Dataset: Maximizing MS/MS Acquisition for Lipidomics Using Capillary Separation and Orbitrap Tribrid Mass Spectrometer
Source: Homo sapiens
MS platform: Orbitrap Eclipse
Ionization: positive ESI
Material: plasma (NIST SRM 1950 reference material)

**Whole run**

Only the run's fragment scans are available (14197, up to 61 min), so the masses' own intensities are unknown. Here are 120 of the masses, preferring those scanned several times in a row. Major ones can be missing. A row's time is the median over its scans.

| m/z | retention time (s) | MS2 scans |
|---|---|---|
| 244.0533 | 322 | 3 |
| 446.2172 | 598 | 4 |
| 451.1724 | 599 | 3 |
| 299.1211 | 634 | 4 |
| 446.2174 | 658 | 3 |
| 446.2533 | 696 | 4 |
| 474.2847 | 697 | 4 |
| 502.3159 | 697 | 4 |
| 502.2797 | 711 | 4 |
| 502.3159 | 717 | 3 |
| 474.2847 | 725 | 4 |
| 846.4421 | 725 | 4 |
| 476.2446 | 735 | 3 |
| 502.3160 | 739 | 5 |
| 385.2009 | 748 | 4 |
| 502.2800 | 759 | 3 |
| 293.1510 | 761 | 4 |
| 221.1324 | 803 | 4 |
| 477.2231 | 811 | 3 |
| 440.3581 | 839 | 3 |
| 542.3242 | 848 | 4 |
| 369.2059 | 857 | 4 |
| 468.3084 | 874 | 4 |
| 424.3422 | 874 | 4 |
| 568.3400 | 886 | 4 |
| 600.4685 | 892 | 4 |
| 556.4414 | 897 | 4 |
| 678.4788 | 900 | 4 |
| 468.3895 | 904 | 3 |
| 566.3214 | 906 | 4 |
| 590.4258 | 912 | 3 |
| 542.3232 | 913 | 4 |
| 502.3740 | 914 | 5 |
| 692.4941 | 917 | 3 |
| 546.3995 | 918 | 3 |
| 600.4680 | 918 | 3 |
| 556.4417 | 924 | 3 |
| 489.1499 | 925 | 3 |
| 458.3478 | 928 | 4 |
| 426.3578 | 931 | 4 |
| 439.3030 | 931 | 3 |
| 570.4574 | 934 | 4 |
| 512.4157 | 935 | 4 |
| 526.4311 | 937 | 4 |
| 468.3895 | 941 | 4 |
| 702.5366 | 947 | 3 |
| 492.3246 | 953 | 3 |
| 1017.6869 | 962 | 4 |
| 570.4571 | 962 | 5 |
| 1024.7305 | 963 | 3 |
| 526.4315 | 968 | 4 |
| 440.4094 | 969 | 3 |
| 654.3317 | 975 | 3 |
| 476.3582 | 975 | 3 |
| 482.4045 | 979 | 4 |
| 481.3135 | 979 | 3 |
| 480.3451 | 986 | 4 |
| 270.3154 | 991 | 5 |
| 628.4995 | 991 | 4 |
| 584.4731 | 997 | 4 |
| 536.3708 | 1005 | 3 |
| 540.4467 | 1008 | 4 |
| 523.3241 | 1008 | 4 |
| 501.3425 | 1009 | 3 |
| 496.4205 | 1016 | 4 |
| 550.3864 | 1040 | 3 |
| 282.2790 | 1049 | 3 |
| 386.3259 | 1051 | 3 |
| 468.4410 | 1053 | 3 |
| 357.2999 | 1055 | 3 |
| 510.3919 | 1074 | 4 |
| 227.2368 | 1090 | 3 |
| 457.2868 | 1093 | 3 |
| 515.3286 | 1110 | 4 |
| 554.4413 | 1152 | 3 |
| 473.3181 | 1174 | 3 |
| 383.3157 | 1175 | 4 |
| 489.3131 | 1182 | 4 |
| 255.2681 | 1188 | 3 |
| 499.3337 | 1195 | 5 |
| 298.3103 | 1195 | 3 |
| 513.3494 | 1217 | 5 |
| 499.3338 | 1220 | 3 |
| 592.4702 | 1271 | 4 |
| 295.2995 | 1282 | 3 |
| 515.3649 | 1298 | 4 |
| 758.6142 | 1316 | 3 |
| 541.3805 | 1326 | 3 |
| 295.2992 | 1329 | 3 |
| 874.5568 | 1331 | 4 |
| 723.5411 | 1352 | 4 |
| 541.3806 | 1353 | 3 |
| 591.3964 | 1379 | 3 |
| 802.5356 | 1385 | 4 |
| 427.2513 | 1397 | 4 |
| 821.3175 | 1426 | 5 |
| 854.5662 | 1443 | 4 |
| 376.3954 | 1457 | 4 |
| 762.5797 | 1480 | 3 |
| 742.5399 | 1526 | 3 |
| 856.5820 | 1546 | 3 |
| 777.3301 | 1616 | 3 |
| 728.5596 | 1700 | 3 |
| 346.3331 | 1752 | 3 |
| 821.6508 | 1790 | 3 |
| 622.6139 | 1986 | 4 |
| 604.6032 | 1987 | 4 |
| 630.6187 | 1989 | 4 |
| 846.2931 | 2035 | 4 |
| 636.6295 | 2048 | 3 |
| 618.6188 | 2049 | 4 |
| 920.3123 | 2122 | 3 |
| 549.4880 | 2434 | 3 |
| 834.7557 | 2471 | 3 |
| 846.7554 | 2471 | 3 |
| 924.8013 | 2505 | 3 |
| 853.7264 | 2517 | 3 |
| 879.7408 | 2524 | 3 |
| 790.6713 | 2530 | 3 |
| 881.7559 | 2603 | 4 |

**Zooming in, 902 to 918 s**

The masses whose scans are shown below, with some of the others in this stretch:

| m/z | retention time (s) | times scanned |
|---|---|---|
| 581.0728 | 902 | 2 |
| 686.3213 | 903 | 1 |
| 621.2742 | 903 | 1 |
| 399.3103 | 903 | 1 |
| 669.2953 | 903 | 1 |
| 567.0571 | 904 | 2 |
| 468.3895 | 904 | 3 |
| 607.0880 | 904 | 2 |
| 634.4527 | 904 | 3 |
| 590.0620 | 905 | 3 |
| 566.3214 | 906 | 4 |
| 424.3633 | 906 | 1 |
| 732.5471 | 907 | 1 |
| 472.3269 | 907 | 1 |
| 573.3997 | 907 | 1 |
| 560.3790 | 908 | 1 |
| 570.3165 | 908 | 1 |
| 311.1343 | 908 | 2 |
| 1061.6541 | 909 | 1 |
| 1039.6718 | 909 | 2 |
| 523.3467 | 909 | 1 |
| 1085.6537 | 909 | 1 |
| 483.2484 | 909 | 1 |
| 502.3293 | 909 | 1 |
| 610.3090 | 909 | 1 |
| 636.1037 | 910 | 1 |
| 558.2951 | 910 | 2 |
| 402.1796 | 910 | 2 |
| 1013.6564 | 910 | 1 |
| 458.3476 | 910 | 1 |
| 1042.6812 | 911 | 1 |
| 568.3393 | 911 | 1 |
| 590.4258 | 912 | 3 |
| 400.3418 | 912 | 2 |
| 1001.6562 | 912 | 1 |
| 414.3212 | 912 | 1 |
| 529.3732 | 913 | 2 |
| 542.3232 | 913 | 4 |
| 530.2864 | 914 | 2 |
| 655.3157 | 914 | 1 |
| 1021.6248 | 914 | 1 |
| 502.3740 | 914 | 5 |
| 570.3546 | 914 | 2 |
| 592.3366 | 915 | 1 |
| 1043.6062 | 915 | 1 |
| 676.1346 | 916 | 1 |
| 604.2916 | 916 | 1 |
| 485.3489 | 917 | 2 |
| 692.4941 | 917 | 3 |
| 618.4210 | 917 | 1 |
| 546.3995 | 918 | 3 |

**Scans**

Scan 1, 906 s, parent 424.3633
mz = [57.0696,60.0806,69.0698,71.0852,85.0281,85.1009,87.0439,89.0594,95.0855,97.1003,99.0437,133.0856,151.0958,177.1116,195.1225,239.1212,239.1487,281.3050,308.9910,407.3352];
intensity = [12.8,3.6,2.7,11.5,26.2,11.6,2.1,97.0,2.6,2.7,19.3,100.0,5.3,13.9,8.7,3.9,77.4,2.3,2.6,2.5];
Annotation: Laureth-5, CCCCCCCCCCCCOCCOCCOCCOCCOCCO or a close isomer (C22H46O6, [M+NH4]+). Class: Organooxygen compounds.
Ranked candidates for C22H46O6 [M+NH4]+: 0.39 Laureth-5, CCCCCCCCCCCCOCCOCCOCCOCCOCCO; 0.61 none of these
Peaks: 239.1487: C10H23O6+ loss of C12H27N; 195.1225: C8H19O5+; 151.0958: C6H15O4+; 99.0437: C5H7O2+; 85.1009: C6H13+; 85.0281: C4H5O2+; 71.0852: C5H11+; 57.0696: C4H9+

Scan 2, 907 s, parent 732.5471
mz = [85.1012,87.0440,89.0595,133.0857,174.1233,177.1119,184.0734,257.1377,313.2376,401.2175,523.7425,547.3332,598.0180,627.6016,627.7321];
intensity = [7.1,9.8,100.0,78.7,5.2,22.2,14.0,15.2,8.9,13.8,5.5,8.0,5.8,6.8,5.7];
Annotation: [M+NH4]+ of C36H74O13; a weak lead is CCCCCCCCCCCCOCCOCCOCCOCCOCCOCCOCCOCCOCCOCCOCCOCCO or something close to it.
Peaks: 313.2376: C18H33O4+; 257.1377: C13H21O5+; 177.1119: C8H17O4+; 133.0857: C6H13O3+; 89.0595: C4H9O2+; 87.0440: C4H7O2+; 85.1012: C6H13+

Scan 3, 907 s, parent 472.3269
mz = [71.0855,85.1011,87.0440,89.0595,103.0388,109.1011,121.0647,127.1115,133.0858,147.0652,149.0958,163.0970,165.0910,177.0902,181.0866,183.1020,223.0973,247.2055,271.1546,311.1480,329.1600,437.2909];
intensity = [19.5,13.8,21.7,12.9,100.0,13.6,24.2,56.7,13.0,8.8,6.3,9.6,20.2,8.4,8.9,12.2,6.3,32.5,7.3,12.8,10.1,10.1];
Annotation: [M+NH4]+ of C25H42O7; a weak lead is CCCCCCCCCc1ccc(OCCOCCOCCOCCOCC(=O)O)cc1 or something close to it.
Ranked candidates for C25H42O7 [M+NH4]+: 0.39 CCCCCCCCCc1ccc(OCCOCCOCCOCCOCC(=O)O)cc1; 0.05 CCC(C)CCC(CC)c1ccc(OCCOCCOCCOCCOCC(=O)O)cc1; 0.56 none of these
Peaks: 247.2055: C17H27O+; 183.1020: C10H15O3+; 177.0902: C11H13O2+; 165.0910: C10H13O2+; 163.0970: C7H15O4+; 149.0958: C10H13O+; 147.0652: C6H11O4+; 127.1115: C8H15O+; 121.0647: C8H9O+; 109.1011: C8H13+; 103.0388: C4H7O3+; 87.0440: C4H7O2+; 85.1011: C6H13+; 71.0855: C5H11+

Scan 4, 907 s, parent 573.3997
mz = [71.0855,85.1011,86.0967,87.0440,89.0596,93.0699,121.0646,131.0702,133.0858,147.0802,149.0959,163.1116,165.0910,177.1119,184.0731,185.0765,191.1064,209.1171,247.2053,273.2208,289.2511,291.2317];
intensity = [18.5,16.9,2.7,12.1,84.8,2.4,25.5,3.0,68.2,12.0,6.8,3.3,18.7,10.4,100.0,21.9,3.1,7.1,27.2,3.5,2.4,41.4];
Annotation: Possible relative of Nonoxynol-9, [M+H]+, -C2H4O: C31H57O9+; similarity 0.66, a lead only. Ranked ion formulas (unconfirmed): C31H57O9+, score 0.85. If right, neutral C31H56O9, [M+H]+. Assuming C31H57O9+: peaks explained: 291.2317 C19H31O2+, 247.2053 C17H27O+, 209.1171 C12H17O3+, 165.0910 C10H13O2+, 149.0959 C10H13O+, 147.0802 C10H11O+, 121.0646 C8H9O+, 87.0440 C4H7O2+, 85.1011 C6H13+, 71.0855 C5H11+.

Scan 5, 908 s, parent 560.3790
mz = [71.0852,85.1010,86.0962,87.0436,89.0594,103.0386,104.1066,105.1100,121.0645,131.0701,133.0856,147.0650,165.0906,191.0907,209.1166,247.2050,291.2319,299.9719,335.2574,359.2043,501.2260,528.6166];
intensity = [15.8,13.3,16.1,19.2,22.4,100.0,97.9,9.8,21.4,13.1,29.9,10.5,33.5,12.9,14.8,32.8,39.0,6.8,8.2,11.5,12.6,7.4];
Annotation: Tentative composition C29H54NO9+. This spectrum alone may not be enough to confirm it.
Peaks: 359.2043: C18H31O7+; 335.2574: C21H35O3+; 291.2319: C19H31O2+; 247.2050: C17H27O+; 209.1166: C12H17O3+; 191.0907: C8H15O5+; 165.0906: C10H13O2+; 147.0650: C6H11O4+; 133.0856: C6H13O3+; 131.0701: C6H11O3+; 121.0645: C8H9O+; 103.0386: C4H7O3+; 89.0594: C4H9O2+; 87.0436: C4H7O2+; 85.1010: C6H13+; 71.0852: C5H11+

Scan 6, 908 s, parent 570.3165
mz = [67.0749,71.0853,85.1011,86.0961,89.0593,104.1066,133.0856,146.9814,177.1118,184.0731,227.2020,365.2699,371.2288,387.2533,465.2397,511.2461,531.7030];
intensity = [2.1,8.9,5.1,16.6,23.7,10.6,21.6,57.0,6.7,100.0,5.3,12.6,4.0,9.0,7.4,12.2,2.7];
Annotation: Ranked ion formulas (unconfirmed): C27H50NNaO8P+, score 0.79. If right, neutral C27H50NO8P, [M+Na]+. Assuming C27H50NNaO8P+: fragments: 465.2397 C25H38O6P+, 387.2533 C24H35O4+, 146.9814 C2H5NaO4P+, 104.1066 C5H14NO+, 86.0961 C5H12N+, 85.1011 C6H13+, 71.0853 C5H11+.

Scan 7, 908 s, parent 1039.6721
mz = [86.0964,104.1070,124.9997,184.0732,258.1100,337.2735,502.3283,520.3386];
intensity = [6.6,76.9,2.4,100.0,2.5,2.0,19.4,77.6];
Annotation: Tentative composition C52H101N2O14P2+. Class: Glycerophospholipids.
Peaks: 184.0732: C5H15NO4P+; 104.1070: C5H14NO+; 86.0964: C5H12N+

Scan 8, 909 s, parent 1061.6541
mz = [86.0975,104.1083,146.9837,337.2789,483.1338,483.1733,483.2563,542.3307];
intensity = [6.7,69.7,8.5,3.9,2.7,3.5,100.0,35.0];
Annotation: Tentative composition C52H100N2NaO14P2+. This scan alone may not settle the call.

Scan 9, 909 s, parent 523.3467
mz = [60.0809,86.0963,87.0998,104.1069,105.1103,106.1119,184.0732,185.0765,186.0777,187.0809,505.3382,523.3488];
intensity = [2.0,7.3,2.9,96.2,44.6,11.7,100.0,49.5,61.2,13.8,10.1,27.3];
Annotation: Low-mass fragments fit 104.1069 C5H14NO+, 86.0963 C5H12N+.

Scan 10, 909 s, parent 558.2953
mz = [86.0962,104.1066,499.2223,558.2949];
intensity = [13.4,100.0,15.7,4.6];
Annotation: Tentatively the lipid LPC 18:2 (C26H50NO7P, [M+K]+).
Peaks: 558.2949: C26H50KNO7P+ (precursor); 499.2223: C23H41KO7P+ loss of C3H9N; 104.1066: C5H14NO+; 86.0962: C5H12N+

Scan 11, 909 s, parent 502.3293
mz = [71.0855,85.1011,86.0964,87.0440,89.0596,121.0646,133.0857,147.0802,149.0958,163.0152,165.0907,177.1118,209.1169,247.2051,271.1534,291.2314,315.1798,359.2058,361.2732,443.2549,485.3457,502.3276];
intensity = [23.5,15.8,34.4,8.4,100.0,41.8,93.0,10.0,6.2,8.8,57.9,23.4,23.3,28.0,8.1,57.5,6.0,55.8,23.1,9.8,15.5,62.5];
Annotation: Composition C26H49NO6P+; not identified further. This ion alone may not settle the call.
Peaks: 502.3276: C26H49NO6P+ (precursor); 443.2549: C23H40O6P+ loss of C3H9N; 361.2732: C23H37O3+; 291.2314: C19H31O2+; 247.2051: C17H27O+; 209.1169: C12H17O3+; 165.0907: C10H13O2+; 163.0152: C5H8O4P+; 149.0958: C10H13O+; 147.0802: C10H11O+; 121.0646: C8H9O+; 87.0440: C4H7O2+; 86.0964: C5H12N+; 85.1011: C6H13+; 71.0855: C5H11+

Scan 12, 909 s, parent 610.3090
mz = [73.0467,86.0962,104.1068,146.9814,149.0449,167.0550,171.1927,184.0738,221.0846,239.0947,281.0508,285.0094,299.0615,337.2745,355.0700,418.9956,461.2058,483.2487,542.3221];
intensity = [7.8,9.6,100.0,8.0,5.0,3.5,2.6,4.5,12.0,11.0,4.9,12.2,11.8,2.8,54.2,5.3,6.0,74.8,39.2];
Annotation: Low-mass fragments fit 104.1068 C5H14NO+, 86.0962 C5H12N+.

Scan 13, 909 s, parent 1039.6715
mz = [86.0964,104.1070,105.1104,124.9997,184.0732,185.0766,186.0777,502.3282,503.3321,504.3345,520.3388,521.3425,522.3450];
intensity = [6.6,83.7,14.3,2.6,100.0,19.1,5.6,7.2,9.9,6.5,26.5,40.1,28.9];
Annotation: Elutes with scan 10, and the two masses fit one molecule, C26H50NO7P, as [M+K]+ there and [2M+H]+ here. That would make the ion C52H101N2O14P2+.
Peaks: 504.3345: C26H52NO4P2+; 502.3282: C26H49NO6P+; 184.0732: C5H15NO4P+; 104.1070: C5H14NO+; 86.0964: C5H12N+

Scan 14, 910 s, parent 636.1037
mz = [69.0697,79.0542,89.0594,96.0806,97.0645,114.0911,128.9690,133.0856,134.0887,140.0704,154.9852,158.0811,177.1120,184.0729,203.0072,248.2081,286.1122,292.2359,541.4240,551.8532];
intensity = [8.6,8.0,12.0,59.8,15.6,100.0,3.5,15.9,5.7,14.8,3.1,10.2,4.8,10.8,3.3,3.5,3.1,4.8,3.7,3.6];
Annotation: Low-mass fragments fit 158.0811 C7H12NO3+, 140.0704 C7H10NO2+, 133.0856 C6H13O3+, 114.0911 C6H12NO+, 97.0645 C6H9O+, 96.0806 C6H10N+, 89.0594 C4H9O2+, 79.0542 C6H7+, 69.0697 C5H9+.

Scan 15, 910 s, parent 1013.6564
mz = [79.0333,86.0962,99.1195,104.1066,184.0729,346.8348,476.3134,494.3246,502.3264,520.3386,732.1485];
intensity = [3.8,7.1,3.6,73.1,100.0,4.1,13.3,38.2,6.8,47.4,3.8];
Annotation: Tentative composition C48H100N2NaO14P2+. This ion alone may not settle the call.
Peaks: 494.3246: C31H44NO4+; 104.1066: C5H14NO+; 86.0962: C5H12N+

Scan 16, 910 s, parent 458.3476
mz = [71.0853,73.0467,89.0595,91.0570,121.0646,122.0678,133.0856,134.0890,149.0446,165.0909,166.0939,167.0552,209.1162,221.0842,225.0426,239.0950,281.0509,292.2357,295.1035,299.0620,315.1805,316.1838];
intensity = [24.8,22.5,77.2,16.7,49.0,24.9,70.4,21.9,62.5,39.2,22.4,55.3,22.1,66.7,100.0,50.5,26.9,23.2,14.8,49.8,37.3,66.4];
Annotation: Low-mass fragments fit 165.0909 C10H13O2+, 133.0856 C6H13O3+, 121.0646 C8H9O+, 89.0595 C4H9O2+, 71.0853 C5H11+.

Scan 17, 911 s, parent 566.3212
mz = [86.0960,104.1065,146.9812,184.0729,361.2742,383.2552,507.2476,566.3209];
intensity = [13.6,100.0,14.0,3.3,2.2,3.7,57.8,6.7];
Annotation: Tentatively the lipid LPC 20:4 (C28H50NO7P, [M+Na]+).
Peaks: 566.3209: C28H50NNaO7P+ (precursor); 507.2476: C25H41NaO7P+ loss of C3H9N; 146.9812: C2H5NaO4P+; 104.1065: C5H14NO+; 86.0960: C5H12N+

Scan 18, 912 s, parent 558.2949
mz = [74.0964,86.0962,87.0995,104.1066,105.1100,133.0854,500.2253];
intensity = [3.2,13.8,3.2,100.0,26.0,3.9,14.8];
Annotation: Tentatively the lipid LPC 18:2 (C26H50NO7P, [M+K]+).
Peaks: 104.1066: C5H14NO+; 86.0962: C5H12N+

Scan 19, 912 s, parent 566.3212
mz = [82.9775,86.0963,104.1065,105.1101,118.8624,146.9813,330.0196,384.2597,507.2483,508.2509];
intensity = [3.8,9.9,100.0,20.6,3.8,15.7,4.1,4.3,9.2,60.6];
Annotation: Likely the lipid LPC 20:4 (C28H50NO7P, [M+Na]+).
Peaks: 507.2483: C25H41NaO7P+ loss of C3H9N; 146.9813: C2H5NaO4P+; 104.1065: C5H14NO+; 86.0963: C5H12N+

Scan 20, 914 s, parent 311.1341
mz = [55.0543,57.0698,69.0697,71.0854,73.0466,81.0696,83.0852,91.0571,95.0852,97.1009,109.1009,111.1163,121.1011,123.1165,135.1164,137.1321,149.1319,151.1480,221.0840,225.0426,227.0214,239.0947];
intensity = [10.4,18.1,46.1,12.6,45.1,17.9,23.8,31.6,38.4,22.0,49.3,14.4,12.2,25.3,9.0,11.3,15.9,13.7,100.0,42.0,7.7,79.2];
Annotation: Likely metal adduct ion.

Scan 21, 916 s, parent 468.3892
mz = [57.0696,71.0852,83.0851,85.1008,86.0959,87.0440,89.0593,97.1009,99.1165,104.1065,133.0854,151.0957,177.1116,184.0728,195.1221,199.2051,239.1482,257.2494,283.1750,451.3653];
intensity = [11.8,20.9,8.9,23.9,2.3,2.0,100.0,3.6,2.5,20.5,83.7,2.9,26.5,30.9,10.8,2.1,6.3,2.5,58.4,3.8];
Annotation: Low-mass fragments fit 133.0854 C6H13O3+, 104.1065 C5H14NO+, 89.0593 C4H9O2+, 85.1008 C6H13+, 83.0851 C6H11+, 71.0852 C5H11+, 57.0696 C4H9+.

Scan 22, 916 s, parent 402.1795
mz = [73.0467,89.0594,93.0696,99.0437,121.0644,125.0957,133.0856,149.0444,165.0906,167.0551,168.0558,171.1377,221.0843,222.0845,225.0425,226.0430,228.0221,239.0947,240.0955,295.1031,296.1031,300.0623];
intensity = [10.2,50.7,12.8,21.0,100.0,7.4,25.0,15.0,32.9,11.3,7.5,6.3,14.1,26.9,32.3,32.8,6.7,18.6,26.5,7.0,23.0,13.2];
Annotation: Low-mass fragments fit 171.1377 C10H19O2+, 149.0444 C5H9O5+, 133.0856 C6H13O3+, 125.0957 C8H13O+, 121.0644 C8H9O+, 99.0437 C5H7O2+, 93.0696 C7H9+, 89.0594 C4H9O2+.

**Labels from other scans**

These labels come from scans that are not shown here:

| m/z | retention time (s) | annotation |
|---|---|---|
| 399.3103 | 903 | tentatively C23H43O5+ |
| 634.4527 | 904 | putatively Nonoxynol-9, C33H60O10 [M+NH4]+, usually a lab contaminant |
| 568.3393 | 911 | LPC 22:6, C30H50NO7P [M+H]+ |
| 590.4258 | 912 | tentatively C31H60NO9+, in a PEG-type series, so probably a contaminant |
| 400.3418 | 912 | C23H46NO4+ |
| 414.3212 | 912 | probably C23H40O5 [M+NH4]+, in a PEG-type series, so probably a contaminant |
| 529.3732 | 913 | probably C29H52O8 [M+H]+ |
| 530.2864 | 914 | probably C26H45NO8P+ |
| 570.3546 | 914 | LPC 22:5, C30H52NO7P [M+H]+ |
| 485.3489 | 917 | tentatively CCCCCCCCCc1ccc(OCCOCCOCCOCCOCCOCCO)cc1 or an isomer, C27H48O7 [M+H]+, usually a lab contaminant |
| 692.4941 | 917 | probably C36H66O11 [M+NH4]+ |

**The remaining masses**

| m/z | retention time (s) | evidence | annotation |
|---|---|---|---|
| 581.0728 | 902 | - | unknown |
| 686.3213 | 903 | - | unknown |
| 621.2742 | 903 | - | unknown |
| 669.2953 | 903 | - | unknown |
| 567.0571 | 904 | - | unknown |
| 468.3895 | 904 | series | probably a PEG-type polymer or detergent, one of a series with steps of C2H4O |
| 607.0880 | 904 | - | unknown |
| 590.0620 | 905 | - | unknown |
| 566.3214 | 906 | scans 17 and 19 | likely LPC 20:4, C28H50NO7P [M+Na]+ |
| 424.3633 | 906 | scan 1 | Laureth-5 or an isomer, C22H46O6 [M+NH4]+, usually a lab contaminant |
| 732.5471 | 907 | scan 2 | tentatively CCCCCCCCCCCCOCCOCCOCCOCCOCCOCCOCCOCCOCCOCCOCCOCCO or an isomer, C36H74O13 [M+NH4]+, usually a lab contaminant |
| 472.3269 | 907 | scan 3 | tentatively CCCCCCCCCc1ccc(OCCOCCOCCOCCOCC(=O)O)cc1 or an isomer, C25H42O7 [M+NH4]+, usually a lab contaminant |
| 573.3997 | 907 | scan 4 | unknown |
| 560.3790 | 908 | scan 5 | tentatively C29H54NO9+ |
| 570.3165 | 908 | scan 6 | unknown |
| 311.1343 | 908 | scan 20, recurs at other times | probably a metal adduct ion (perhaps background, or a peak's tail) |
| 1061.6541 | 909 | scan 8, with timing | probably [2M+Na]+ of the molecule that gives 558.2951 (tentatively LPC 18:2) |
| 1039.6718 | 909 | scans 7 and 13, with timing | probably [2M+H]+ of the molecule that gives 558.2951 (tentatively LPC 18:2) |
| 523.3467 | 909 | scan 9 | unknown |
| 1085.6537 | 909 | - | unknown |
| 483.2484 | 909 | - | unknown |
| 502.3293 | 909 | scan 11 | probably C26H49NO6P+ |
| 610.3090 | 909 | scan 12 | unknown |
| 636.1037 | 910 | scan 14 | unknown |
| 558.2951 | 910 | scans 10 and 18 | tentatively LPC 18:2, C26H50NO7P [M+K]+ |
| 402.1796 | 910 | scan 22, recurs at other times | unknown (perhaps background, or a peak's tail) |
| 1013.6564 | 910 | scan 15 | tentatively C48H100N2NaO14P2+ |
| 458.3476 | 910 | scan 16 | unknown |
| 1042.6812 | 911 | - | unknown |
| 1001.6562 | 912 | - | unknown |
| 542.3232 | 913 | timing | probably [M+Na]+ of the molecule that gives 558.2951 (tentatively LPC 18:2) |
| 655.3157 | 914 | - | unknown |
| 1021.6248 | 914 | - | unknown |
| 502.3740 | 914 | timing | probably [M+NH4]+ of the molecule that gives 485.3489 (tentatively CCCCCCCCCc1ccc(OCCOCCOCCOCCOCCOCCO)cc1 or an isomer), usually a lab contaminant |
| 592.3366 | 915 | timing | probably [M+Na]+ of the molecule that gives 570.3546 (LPC 22:5) |
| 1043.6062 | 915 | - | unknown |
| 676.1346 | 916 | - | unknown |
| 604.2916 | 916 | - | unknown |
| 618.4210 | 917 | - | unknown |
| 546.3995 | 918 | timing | probably [M+NH4]+ of the molecule that gives 529.3732 (C29H52O8) |

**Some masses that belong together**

- At 910 s, 4 masses probably come from one molecule, tentatively LPC 18:2 (C26H50NO7P): 558.2951 [M+K]+, 542.3232 [M+Na]+, 1039.6718 [2M+H]+ and 1061.6541 [2M+Na]+.
- At 913 s, 2 masses probably come from one molecule, C29H52O8: 529.3732 [M+H]+ and 546.3995 [M+NH4]+.
- At 914 s, 2 masses probably come from one molecule, LPC 22:5 (C30H52NO7P): 570.3546 [M+H]+ and 592.3366 [M+Na]+.
- At 917 s, 2 masses probably come from one molecule, tentatively CCCCCCCCCc1ccc(OCCOCCOCCOCCOCCOCCO)cc1 or an isomer (C27H48O7), usually a lab contaminant: 485.3489 [M+H]+ and 502.3740 [M+NH4]+.